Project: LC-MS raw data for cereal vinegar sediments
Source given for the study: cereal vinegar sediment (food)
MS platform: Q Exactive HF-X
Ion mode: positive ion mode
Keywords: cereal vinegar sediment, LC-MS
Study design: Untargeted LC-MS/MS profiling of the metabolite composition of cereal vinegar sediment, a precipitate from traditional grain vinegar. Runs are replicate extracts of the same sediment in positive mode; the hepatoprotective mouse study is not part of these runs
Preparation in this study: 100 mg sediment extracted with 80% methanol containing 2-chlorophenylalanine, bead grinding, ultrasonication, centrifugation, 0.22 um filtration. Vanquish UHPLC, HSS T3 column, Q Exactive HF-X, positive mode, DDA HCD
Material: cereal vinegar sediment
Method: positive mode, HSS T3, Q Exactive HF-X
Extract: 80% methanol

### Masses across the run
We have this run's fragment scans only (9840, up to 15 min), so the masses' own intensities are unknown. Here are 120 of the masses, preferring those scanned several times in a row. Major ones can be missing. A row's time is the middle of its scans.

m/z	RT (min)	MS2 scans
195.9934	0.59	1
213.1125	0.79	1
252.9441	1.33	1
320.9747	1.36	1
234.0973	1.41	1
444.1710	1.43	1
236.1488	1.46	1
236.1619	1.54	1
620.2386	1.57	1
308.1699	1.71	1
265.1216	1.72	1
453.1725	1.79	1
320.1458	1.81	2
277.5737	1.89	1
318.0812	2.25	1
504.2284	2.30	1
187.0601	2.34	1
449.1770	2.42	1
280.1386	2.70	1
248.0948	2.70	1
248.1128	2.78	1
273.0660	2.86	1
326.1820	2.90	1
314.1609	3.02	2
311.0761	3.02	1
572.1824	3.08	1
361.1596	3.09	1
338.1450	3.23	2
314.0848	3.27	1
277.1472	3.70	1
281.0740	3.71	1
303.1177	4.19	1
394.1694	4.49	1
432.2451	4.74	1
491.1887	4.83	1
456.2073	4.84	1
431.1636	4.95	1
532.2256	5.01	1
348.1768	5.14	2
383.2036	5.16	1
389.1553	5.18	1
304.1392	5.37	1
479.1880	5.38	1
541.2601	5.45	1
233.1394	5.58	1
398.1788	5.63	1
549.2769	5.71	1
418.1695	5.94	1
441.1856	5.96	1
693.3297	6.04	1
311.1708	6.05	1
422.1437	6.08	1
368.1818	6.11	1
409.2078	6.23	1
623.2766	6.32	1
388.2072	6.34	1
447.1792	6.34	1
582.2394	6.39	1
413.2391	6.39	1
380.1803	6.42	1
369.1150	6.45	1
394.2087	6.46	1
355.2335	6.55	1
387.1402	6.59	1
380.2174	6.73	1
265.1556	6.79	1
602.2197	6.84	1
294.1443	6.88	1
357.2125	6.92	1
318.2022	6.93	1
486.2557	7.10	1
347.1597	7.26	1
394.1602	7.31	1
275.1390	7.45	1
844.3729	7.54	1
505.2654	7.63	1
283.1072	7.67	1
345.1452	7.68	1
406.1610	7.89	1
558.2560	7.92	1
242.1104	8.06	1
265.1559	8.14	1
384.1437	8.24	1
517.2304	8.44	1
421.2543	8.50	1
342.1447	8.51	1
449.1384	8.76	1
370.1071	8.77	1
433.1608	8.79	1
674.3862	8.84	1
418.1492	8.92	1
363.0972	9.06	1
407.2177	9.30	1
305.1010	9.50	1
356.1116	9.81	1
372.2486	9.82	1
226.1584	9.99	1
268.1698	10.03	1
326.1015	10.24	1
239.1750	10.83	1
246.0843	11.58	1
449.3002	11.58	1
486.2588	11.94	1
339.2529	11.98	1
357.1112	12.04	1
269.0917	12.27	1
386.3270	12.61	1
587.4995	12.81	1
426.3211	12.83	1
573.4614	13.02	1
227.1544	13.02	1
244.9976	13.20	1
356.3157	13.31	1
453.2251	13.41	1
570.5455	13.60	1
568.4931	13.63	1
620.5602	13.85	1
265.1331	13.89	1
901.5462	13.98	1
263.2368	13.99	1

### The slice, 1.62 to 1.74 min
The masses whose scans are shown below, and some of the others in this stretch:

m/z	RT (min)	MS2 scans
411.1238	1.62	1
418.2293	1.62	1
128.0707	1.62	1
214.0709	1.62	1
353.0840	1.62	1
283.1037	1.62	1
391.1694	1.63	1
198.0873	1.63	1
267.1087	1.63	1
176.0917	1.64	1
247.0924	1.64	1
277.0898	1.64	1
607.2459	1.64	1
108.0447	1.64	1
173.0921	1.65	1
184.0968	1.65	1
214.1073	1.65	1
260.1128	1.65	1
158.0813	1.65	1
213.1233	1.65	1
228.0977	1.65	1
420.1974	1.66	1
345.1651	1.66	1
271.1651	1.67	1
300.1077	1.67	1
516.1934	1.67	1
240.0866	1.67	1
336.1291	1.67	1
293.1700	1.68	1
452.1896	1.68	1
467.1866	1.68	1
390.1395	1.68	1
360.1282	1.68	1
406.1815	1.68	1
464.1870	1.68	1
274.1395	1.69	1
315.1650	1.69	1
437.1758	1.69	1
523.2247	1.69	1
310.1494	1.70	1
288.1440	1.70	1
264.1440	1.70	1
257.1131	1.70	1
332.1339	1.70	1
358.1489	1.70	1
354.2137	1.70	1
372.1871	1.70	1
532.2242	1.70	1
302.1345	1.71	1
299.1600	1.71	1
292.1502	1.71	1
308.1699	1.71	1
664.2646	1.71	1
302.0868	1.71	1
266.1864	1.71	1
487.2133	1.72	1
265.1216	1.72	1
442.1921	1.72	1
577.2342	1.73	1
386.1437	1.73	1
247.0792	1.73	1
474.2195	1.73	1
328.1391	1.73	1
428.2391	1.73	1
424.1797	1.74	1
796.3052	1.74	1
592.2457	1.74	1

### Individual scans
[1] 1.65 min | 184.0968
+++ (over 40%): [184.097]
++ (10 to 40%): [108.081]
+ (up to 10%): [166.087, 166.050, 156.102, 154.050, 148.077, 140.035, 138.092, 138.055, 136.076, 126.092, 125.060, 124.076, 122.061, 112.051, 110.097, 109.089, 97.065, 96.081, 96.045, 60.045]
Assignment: Composition C9H14NO3+; not identified further.
Annotated peaks: m/z 184.097 precursor; m/z 166.087 C9H12NO2+; m/z 156.102 C8H14NO2+; m/z 154.050 C7H8NO3+; m/z 148.077 C9H10NO+; m/z 140.035 C6H6NO3+; m/z 138.092 C8H12NO+; m/z 138.055 C7H8NO2+; m/z 136.076 C8H10NO+; m/z 126.092 C7H12NO+; m/z 125.060 C7H9O2+; m/z 124.076 C7H10NO+; m/z 122.061 C7H8NO+; m/z 110.097 C7H12N+; m/z 108.081 C7H10N+; m/z 97.065 C6H9O+; m/z 96.081 C6H10N+; m/z 96.045 C5H6NO+; m/z 60.045 C2H6NO+

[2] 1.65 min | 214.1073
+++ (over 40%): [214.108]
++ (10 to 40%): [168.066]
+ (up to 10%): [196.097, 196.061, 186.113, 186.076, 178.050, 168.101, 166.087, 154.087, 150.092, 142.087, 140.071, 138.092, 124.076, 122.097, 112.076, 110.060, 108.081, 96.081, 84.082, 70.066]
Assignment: Composition C10H16NO4+; not identified further.
Annotated peaks: m/z 214.108 precursor; m/z 196.097 C10H14NO3+; m/z 186.113 C9H16NO3+; m/z 186.076 C8H12NO4+; m/z 168.066 C8H10NO3+; m/z 166.087 C9H12NO2+; m/z 154.087 C8H12NO2+; m/z 150.092 C9H12NO+; m/z 142.087 C7H12NO2+; m/z 140.071 C7H10NO2+; m/z 138.092 C8H12NO+; m/z 124.076 C7H10NO+; m/z 122.097 C8H12N+; m/z 112.076 C6H10NO+; m/z 110.060 C6H8NO+; m/z 108.081 C7H10N+; m/z 96.081 C6H10N+; m/z 84.082 C5H10N+; m/z 70.066 C4H8N+

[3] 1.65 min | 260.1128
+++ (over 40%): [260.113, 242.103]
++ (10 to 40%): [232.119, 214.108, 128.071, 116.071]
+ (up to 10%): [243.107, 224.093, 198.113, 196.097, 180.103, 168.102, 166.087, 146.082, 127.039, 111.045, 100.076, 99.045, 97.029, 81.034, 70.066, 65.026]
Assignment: Composition C11H18NO6+; not identified further.
Annotated peaks: m/z 260.113 precursor; m/z 242.103 C11H16NO5+; m/z 232.119 C10H18NO5+; m/z 214.108 C10H16NO4+; m/z 196.097 C10H14NO3+; m/z 128.071 C6H10NO2+; m/z 116.071 C5H10NO2+; m/z 97.029 C5H5O2+; m/z 70.066 C4H8N+

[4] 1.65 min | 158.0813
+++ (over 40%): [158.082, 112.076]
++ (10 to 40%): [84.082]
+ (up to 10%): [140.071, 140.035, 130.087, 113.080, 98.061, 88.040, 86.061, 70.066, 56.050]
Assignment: Composition C7H12NO3+; not identified further.
Annotated peaks: m/z 158.082 precursor; m/z 130.087 C6H12NO2+; m/z 112.076 C6H10NO+; m/z 86.061 C4H8NO+; m/z 84.082 C5H10N+

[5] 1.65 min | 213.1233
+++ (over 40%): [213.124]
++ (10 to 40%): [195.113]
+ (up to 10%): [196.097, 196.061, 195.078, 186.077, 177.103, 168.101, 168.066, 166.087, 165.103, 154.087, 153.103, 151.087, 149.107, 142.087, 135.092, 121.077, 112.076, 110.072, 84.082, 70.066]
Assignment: Likely formula C10H16N2O3 ([M+H]+, ion C10H17N2O3+).
Annotated peaks: m/z 213.124 precursor; m/z 196.097 C10H14NO3+; m/z 195.113 C10H15N2O2+; m/z 177.103 C10H13N2O+; m/z 168.066 C8H10NO3+; m/z 166.087 C9H12NO2+; m/z 165.103 C9H13N2O+; m/z 154.087 C8H12NO2+; m/z 153.103 C8H13N2O+; m/z 151.087 C8H11N2O+; m/z 149.107 C9H13N2+; m/z 142.087 C7H12NO2+; m/z 135.092 C8H11N2+; m/z 121.077 C7H9N2+; m/z 112.076 C6H10NO+; m/z 84.082 C5H10N+; m/z 70.066 C4H8N+

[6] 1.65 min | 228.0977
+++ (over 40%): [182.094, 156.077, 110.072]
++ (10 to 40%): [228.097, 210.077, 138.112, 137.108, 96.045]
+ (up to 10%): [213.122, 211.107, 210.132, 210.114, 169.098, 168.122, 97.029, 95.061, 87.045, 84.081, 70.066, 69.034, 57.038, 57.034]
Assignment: Composition C9H14N3O4+; not identified further.
Annotated peaks: m/z 228.097 precursor; m/z 182.094 C8H12N3O2+; m/z 156.077 C6H10N3O2+; m/z 137.108 C8H13N2+; m/z 110.072 C5H8N3+; m/z 96.045 C5H6NO+

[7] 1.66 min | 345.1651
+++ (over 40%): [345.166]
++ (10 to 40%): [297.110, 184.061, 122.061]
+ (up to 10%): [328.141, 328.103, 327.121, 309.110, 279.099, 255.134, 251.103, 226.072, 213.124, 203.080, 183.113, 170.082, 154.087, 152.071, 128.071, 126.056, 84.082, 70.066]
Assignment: Best ion formula, uncertain: C15H25N2O7+.
Annotated peaks: m/z 345.166 precursor; m/z 328.141 C15H22NO7+; m/z 297.110 C13H17N2O6+; m/z 279.099 C13H15N2O5+; m/z 251.103 C12H15N2O4+; m/z 226.072 C10H12NO5+; m/z 213.124 C10H17N2O3+; m/z 184.061 C8H10NO4+; m/z 183.113 C9H15N2O2+; m/z 170.082 C8H12NO3+; m/z 154.087 C8H12NO2+; m/z 152.071 C8H10NO2+; m/z 128.071 C6H10NO2+; m/z 126.056 C6H8NO2+; m/z 122.061 C7H8NO+; m/z 84.082 C5H10N+; m/z 70.066 C4H8N+

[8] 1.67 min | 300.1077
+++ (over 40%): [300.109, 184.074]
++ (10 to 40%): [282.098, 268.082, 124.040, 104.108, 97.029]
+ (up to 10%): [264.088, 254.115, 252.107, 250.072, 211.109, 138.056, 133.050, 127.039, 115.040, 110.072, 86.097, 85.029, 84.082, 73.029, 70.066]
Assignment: Precursor ion composition C13H18NO7+; no structure assigned.
Annotated peaks: m/z 300.109 precursor; m/z 282.098 C13H16NO6+; m/z 268.082 C12H14NO6+; m/z 264.088 C13H14NO5+; m/z 250.072 C12H12NO5+; m/z 138.056 C7H8NO2+; m/z 133.050 C5H9O4+; m/z 127.039 C6H7O3+; m/z 124.040 C6H6NO2+; m/z 115.040 C5H7O3+; m/z 104.108 C5H14NO+; m/z 97.029 C5H5O2+; m/z 86.097 C5H12N+; m/z 85.029 C4H5O2+; m/z 84.082 C5H10N+; m/z 73.029 C3H5O2+; m/z 70.066 C4H8N+

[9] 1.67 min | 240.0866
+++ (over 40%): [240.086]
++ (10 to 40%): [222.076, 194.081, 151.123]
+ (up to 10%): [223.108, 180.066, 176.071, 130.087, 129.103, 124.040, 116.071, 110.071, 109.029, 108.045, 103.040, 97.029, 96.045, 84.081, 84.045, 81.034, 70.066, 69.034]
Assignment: Mass differences fit C2H4O2 to 180.066, CH2O2 + H2O to 176.071, C5H8O4 to 108.045. By mass alone: 130.087 C6H12NO2+, 124.040 C6H6NO2+, 116.071 C5H10NO2+, 109.029 C6H5O2+, 108.045 C6H6NO+, 103.040 C4H7O3+, 97.029 C5H5O2+, 96.045 C5H6NO+, 84.081 C5H10N+, 84.045 C4H6NO+, 81.034 C5H5O+, 70.066 C4H8N+, 69.034 C4H5O+.

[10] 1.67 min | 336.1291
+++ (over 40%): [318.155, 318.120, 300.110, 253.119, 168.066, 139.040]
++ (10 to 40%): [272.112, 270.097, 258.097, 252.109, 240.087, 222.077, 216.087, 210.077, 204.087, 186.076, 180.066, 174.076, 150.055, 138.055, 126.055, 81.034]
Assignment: Mass differences fit H2O to 318.120, 2 H2O to 300.110, C5H8O4 to 204.087, C6H10O5 to 174.076. By mass alone: 168.066 C8H10NO3+, 139.040 C7H7O3+, 138.055 C7H8NO2+, 126.055 C6H8NO2+, 81.034 C5H5O+.

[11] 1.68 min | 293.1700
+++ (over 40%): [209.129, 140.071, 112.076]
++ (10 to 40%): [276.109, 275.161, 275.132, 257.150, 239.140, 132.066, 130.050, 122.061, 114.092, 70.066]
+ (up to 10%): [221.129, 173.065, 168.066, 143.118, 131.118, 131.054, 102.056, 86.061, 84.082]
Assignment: Likely formula C12H24N2O6 ([M+H]+, ion C12H25N2O6+).
Annotated peaks: m/z 275.161 C12H23N2O5+; m/z 257.150 C12H21N2O4+; m/z 239.140 C12H19N2O3+; m/z 221.129 C12H17N2O2+; m/z 209.129 C11H17N2O2+; m/z 143.118 C7H15N2O+; m/z 140.071 C7H10NO2+; m/z 132.066 C5H10NO3+; m/z 131.118 C6H15N2O+; m/z 130.050 C5H8NO3+; m/z 122.061 C7H8NO+; m/z 114.092 C6H12NO+; m/z 112.076 C6H10NO+; m/z 102.056 C4H8NO2+; m/z 86.061 C4H8NO+; m/z 84.082 C5H10N+; m/z 70.066 C4H8N+

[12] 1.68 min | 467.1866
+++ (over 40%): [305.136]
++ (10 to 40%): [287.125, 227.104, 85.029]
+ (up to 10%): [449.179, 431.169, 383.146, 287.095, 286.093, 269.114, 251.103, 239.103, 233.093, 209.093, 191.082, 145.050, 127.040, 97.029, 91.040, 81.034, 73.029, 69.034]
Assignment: Composition C18H31N2O12+; not identified further.
Annotated peaks: m/z 305.136 C12H21N2O7+; m/z 287.125 C12H19N2O6+; m/z 269.114 C12H17N2O5+; m/z 251.103 C12H15N2O4+; m/z 227.104 C10H15N2O4+; m/z 85.029 C4H5O2+

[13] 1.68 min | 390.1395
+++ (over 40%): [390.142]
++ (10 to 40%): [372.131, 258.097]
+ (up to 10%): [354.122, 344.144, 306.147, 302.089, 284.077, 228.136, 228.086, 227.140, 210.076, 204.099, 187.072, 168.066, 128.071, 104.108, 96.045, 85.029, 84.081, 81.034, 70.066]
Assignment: Best ion formula, uncertain: C16H24NO10+. Another ion of the same compound would help confirm this.
Annotated peaks: m/z 390.142 precursor; m/z 372.131 C16H22NO9+; m/z 302.089 C12H16NO8+; m/z 284.077 C12H14NO7+; m/z 168.066 C8H10NO3+; m/z 128.071 C6H10NO2+; m/z 104.108 C5H14NO+; m/z 96.045 C5H6NO+; m/z 85.029 C4H5O2+; m/z 84.081 C5H10N+; m/z 81.034 C5H5O+; m/z 70.066 C4H8N+

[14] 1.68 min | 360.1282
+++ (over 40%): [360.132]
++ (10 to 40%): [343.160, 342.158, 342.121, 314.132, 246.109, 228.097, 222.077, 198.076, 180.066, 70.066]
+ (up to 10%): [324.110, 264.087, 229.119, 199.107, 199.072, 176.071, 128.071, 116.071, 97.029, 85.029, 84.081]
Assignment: Ion C15H22NO9+; neutral C15H21NO9, RDBE 6; structure open.
Annotated peaks: m/z 360.132 precursor; m/z 342.121 C15H20NO8+; m/z 324.110 C15H18NO7+; m/z 222.077 C11H12NO4+; m/z 198.076 C9H12NO4+; m/z 180.066 C9H10NO3+; m/z 176.071 C10H10NO2+; m/z 128.071 C6H10NO2+; m/z 116.071 C5H10NO2+; m/z 97.029 C5H5O2+; m/z 85.029 C4H5O2+; m/z 84.081 C5H10N+; m/z 70.066 C4H8N+

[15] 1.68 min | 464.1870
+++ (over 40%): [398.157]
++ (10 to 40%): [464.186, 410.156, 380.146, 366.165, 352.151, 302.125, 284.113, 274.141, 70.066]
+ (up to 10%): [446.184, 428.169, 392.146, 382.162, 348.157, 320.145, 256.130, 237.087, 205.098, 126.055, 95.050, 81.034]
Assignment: Ion C18H30N3O11+; neutral C18H29N3O11, RDBE 6; structure open.
Annotated peaks: m/z 464.186 precursor; m/z 428.169 C18H26N3O9+; m/z 410.156 C18H24N3O8+; m/z 398.157 C17H24N3O8+; m/z 392.146 C18H22N3O7+; m/z 382.162 C17H24N3O7+; m/z 380.146 C17H22N3O7+; m/z 352.151 C16H22N3O6+; m/z 348.157 C17H22N3O5+; m/z 302.125 C13H20NO7+; m/z 284.113 C13H18NO6+; m/z 274.141 C11H20N3O5+; m/z 256.130 C11H18N3O4+; m/z 237.087 C11H13N2O4+; m/z 205.098 C11H13N2O2+; m/z 126.055 C6H8NO2+; m/z 95.050 C6H7O+; m/z 81.034 C5H5O+; m/z 70.066 C4H8N+

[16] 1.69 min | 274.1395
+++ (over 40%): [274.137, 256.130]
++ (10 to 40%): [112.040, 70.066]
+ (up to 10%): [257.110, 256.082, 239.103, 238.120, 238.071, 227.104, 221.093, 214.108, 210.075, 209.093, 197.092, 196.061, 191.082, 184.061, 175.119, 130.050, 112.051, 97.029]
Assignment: Composition C11H20N3O5+; not identified further.
Annotated peaks: m/z 256.130 C11H18N3O4+; m/z 239.103 C11H15N2O4+; m/z 227.104 C10H15N2O4+; m/z 184.061 C8H10NO4+; m/z 130.050 C5H8NO3+; m/z 112.051 C4H6N3O+; m/z 112.040 C5H6NO2+; m/z 97.029 C5H5O2+; m/z 70.066 C4H8N+

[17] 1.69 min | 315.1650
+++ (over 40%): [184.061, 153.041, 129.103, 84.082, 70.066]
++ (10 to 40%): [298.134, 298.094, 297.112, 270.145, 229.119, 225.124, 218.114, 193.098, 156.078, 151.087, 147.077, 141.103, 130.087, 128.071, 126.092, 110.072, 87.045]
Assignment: Mass differences fit CH3NO to 270.145. By mass alone: 151.087 C8H11N2O+, 147.077 C5H11N2O3+, 141.103 C7H13N2O+, 130.087 C6H12NO2+, 129.103 C6H13N2O+, 128.071 C6H10NO2+, 126.092 C7H12NO+, 110.072 C5H8N3+, 87.045 C4H7O2+, 84.082 C5H10N+, 70.066 C4H8N+.

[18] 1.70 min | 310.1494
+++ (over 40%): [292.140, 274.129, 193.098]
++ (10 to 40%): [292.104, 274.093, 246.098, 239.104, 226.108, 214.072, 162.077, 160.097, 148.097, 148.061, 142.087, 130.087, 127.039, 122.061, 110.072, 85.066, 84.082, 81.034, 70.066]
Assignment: Likely formula C12H23NO8 ([M+H]+, ion C12H24NO8+).
Annotated peaks: m/z 292.140 C12H22NO7+; m/z 274.129 C12H20NO6+; m/z 246.098 C10H16NO6+; m/z 226.108 C11H16NO4+; m/z 214.072 C9H12NO5+; m/z 162.077 C6H12NO4+; m/z 160.097 C7H14NO3+; m/z 148.097 C6H14NO3+; m/z 148.061 C5H10NO4+; m/z 142.087 C7H12NO2+; m/z 130.087 C6H12NO2+; m/z 127.039 C6H7O3+; m/z 122.061 C7H8NO+; m/z 85.066 C5H9O+; m/z 84.082 C5H10N+; m/z 81.034 C5H5O+; m/z 70.066 C4H8N+

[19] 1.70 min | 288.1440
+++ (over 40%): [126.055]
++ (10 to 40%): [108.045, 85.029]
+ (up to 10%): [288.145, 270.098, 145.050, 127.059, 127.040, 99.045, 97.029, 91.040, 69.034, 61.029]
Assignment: Composition C13H22NO6+; not identified further.
Annotated peaks: m/z 288.145 precursor; m/z 145.050 C6H9O4+; m/z 126.055 C6H8NO2+; m/z 108.045 C6H6NO+; m/z 85.029 C4H5O2+

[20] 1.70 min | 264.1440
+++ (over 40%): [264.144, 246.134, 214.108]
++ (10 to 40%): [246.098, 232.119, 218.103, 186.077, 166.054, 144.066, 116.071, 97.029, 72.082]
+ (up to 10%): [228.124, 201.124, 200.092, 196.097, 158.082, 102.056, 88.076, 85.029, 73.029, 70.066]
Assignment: Composition C11H22NO6+; not identified further.
Annotated peaks: m/z 264.144 precursor; m/z 246.134 C11H20NO5+; m/z 232.119 C10H18NO5+; m/z 228.124 C11H18NO4+; m/z 218.103 C9H16NO5+; m/z 214.108 C10H16NO4+; m/z 200.092 C9H14NO4+; m/z 196.097 C10H14NO3+; m/z 186.077 C8H12NO4+; m/z 158.082 C7H12NO3+; m/z 144.066 C6H10NO3+; m/z 116.071 C5H10NO2+; m/z 102.056 C4H8NO2+; m/z 97.029 C5H5O2+; m/z 88.076 C4H10NO+; m/z 85.029 C4H5O2+; m/z 73.029 C3H5O2+; m/z 72.082 C4H10N+; m/z 70.066 C4H8N+

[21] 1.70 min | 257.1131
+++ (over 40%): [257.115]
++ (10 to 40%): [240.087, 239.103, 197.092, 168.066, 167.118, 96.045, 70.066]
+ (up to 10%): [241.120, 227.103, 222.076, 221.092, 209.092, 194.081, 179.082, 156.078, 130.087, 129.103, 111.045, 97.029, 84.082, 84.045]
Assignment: Composition C11H17N2O5+; not identified further.
Annotated peaks: m/z 257.115 precursor; m/z 240.087 C11H14NO5+; m/z 239.103 C11H15N2O4+; m/z 227.103 C10H15N2O4+; m/z 221.092 C11H13N2O3+; m/z 209.092 C10H13N2O3+; m/z 197.092 C9H13N2O3+; m/z 194.081 C10H12NO3+; m/z 179.082 C9H11N2O2+; m/z 168.066 C8H10NO3+; m/z 167.118 C9H15N2O+; m/z 130.087 C6H12NO2+; m/z 129.103 C6H13N2O+; m/z 111.045 C6H7O2+; m/z 97.029 C5H5O2+; m/z 96.045 C5H6NO+; m/z 84.082 C5H10N+; m/z 84.045 C4H6NO+; m/z 70.066 C4H8N+

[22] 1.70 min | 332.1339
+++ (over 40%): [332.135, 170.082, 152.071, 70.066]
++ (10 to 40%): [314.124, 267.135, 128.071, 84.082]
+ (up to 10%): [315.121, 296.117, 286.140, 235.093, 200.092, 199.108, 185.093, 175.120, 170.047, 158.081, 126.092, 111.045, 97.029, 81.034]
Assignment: Composition C14H22NO8+; not identified further.
Annotated peaks: m/z 332.135 precursor; m/z 314.124 C14H20NO7+; m/z 200.092 C9H14NO4+; m/z 170.082 C8H12NO3+; m/z 158.081 C7H12NO3+; m/z 152.071 C8H10NO2+; m/z 128.071 C6H10NO2+; m/z 126.092 C7H12NO+; m/z 111.045 C6H7O2+; m/z 97.029 C5H5O2+; m/z 84.082 C5H10N+; m/z 81.034 C5H5O+; m/z 70.066 C4H8N+

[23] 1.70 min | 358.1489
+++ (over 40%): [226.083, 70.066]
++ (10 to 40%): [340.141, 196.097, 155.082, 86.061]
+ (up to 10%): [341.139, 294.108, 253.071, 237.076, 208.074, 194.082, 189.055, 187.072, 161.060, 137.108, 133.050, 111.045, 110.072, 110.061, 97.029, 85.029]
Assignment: Mass differences fit C6H10O5 to 196.097. By mass alone: 155.082 C7H11N2O2+, 97.029 C5H5O2+, 86.061 C4H8NO+, 70.066 C4H8N+.

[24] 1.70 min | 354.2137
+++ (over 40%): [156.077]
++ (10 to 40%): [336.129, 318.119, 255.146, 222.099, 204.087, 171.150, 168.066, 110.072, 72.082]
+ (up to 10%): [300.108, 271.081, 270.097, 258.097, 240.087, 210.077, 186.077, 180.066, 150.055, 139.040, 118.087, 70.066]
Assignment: Tentatively CC(C)C(N)C(=O)NC(C(=O)NC(Cc1cnc[nH]1)C(=O)O)C(C)C or a related isomer (C16H27N5O4, [M+H]+). Class: Polypeptides.
Annotated peaks: m/z 255.146 C11H19N4O3+; m/z 222.099 C9H12N5O2+; m/z 210.077 C10H12NO4+; m/z 186.077 C8H12NO4+; m/z 180.066 C9H10NO3+; m/z 171.150 C9H19N2O+; m/z 168.066 C8H10NO3+; m/z 156.077 C6H10N3O2+; m/z 118.087 C5H12NO2+; m/z 110.072 C5H8N3+; m/z 72.082 C4H10N+; m/z 70.066 C4H8N+
Possible structures for C16H27N5O4 [M+H]+ (probability): CC(C)C(N)C(=O)NC(C(=O)NC(Cc1cnc[nH]1)C(=O)O)C(C)C (0.18); other (0.82)

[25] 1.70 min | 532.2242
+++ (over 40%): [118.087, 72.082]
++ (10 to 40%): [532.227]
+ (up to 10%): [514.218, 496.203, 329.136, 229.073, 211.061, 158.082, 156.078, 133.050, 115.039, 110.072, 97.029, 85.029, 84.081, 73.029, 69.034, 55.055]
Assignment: By mass alone: 118.087 C5H12NO2+, 97.029 C5H5O2+, 72.082 C4H10N+.

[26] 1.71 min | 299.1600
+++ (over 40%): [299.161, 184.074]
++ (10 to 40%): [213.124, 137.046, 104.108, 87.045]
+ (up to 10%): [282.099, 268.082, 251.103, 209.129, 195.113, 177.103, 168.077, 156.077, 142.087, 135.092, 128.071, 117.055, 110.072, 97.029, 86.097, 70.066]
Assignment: By mass alone: 142.087 C7H12NO2+, 137.046 C5H5N4O+, 135.092 C8H11N2+, 110.072 C5H8N3+, 104.108 C5H14NO+, 97.029 C5H5O2+, 87.045 C4H7O2+, 86.097 C5H12N+. Ranked ion formulas (unconfirmed): C14H23N2O5+, score 0.40.

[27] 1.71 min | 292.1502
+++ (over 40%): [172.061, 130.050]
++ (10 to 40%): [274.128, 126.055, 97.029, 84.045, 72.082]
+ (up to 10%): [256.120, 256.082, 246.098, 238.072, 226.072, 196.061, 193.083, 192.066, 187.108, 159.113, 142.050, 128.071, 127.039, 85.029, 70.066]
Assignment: Composition C11H22N3O6+; not identified further. Another ion of the same compound would help confirm this.
Annotated peaks: m/z 196.061 C9H10NO4+; m/z 193.083 C6H13N2O5+; m/z 172.061 C7H10NO4+; m/z 159.113 C7H15N2O2+; m/z 142.050 C6H8NO3+; m/z 130.050 C5H8NO3+; m/z 126.055 C6H8NO2+; m/z 97.029 C5H5O2+; m/z 85.029 C4H5O2+; m/z 84.045 C4H6NO+; m/z 72.082 C4H10N+; m/z 70.066 C4H8N+

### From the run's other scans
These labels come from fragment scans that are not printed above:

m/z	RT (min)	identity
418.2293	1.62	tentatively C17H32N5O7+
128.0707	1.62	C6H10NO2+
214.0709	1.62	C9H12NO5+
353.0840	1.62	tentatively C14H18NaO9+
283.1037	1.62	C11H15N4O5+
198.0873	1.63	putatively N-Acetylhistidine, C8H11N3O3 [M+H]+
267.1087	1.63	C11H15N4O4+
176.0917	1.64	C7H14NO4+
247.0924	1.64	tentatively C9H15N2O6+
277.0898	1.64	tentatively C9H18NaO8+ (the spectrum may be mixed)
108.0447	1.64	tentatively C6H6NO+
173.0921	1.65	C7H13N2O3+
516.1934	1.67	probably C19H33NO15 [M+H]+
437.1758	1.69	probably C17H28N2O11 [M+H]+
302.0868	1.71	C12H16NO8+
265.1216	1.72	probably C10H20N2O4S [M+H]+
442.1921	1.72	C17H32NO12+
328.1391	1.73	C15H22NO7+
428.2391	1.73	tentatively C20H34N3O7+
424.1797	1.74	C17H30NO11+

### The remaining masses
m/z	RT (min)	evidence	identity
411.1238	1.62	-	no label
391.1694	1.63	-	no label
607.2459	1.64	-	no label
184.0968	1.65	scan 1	C9H14NO3+
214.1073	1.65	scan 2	C10H16NO4+
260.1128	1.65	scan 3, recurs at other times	C11H18NO6+ (perhaps background, or a peak's tail)
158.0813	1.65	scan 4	C7H12NO3+
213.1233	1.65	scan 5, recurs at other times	probably C10H16N2O3 [M+H]+ (perhaps background, or a peak's tail)
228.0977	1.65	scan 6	C9H14N3O4+
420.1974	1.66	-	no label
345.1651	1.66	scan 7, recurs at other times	tentatively C15H25N2O7+ (perhaps background, or a peak's tail)
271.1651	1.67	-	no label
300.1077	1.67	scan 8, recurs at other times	C13H18NO7+ (perhaps background, or a peak's tail)
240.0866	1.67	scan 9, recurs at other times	no label (perhaps background, or a peak's tail)
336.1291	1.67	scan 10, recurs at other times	no label (perhaps background, or a peak's tail)
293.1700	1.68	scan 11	probably C12H24N2O6 [M+H]+
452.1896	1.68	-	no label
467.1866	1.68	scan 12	C18H31N2O12+
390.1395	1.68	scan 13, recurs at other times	tentatively C16H24NO10+ (perhaps background, or a peak's tail)
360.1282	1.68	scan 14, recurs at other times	C15H22NO9+ (perhaps background, or a peak's tail)
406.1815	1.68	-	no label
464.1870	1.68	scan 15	C18H30N3O11+
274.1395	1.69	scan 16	C11H20N3O5+
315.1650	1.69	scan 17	no label
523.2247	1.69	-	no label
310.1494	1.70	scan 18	probably C12H23NO8 [M+H]+
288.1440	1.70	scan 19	C13H22NO6+
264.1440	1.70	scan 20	C11H22NO6+
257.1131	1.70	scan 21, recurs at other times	C11H17N2O5+ (perhaps background, or a peak's tail)
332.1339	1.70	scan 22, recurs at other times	C14H22NO8+ (perhaps background, or a peak's tail)
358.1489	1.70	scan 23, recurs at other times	no label (perhaps background, or a peak's tail)
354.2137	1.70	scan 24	tentatively CC(C)C(N)C(=O)NC(C(=O)NC(Cc1cnc[nH]1)C(=O)O)C(C)C or an isomer, C16H27N5O4 [M+H]+
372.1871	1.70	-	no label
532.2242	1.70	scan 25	no label
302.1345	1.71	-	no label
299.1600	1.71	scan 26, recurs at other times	no label (perhaps background, or a peak's tail)
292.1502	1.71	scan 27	probably C11H22N3O6+
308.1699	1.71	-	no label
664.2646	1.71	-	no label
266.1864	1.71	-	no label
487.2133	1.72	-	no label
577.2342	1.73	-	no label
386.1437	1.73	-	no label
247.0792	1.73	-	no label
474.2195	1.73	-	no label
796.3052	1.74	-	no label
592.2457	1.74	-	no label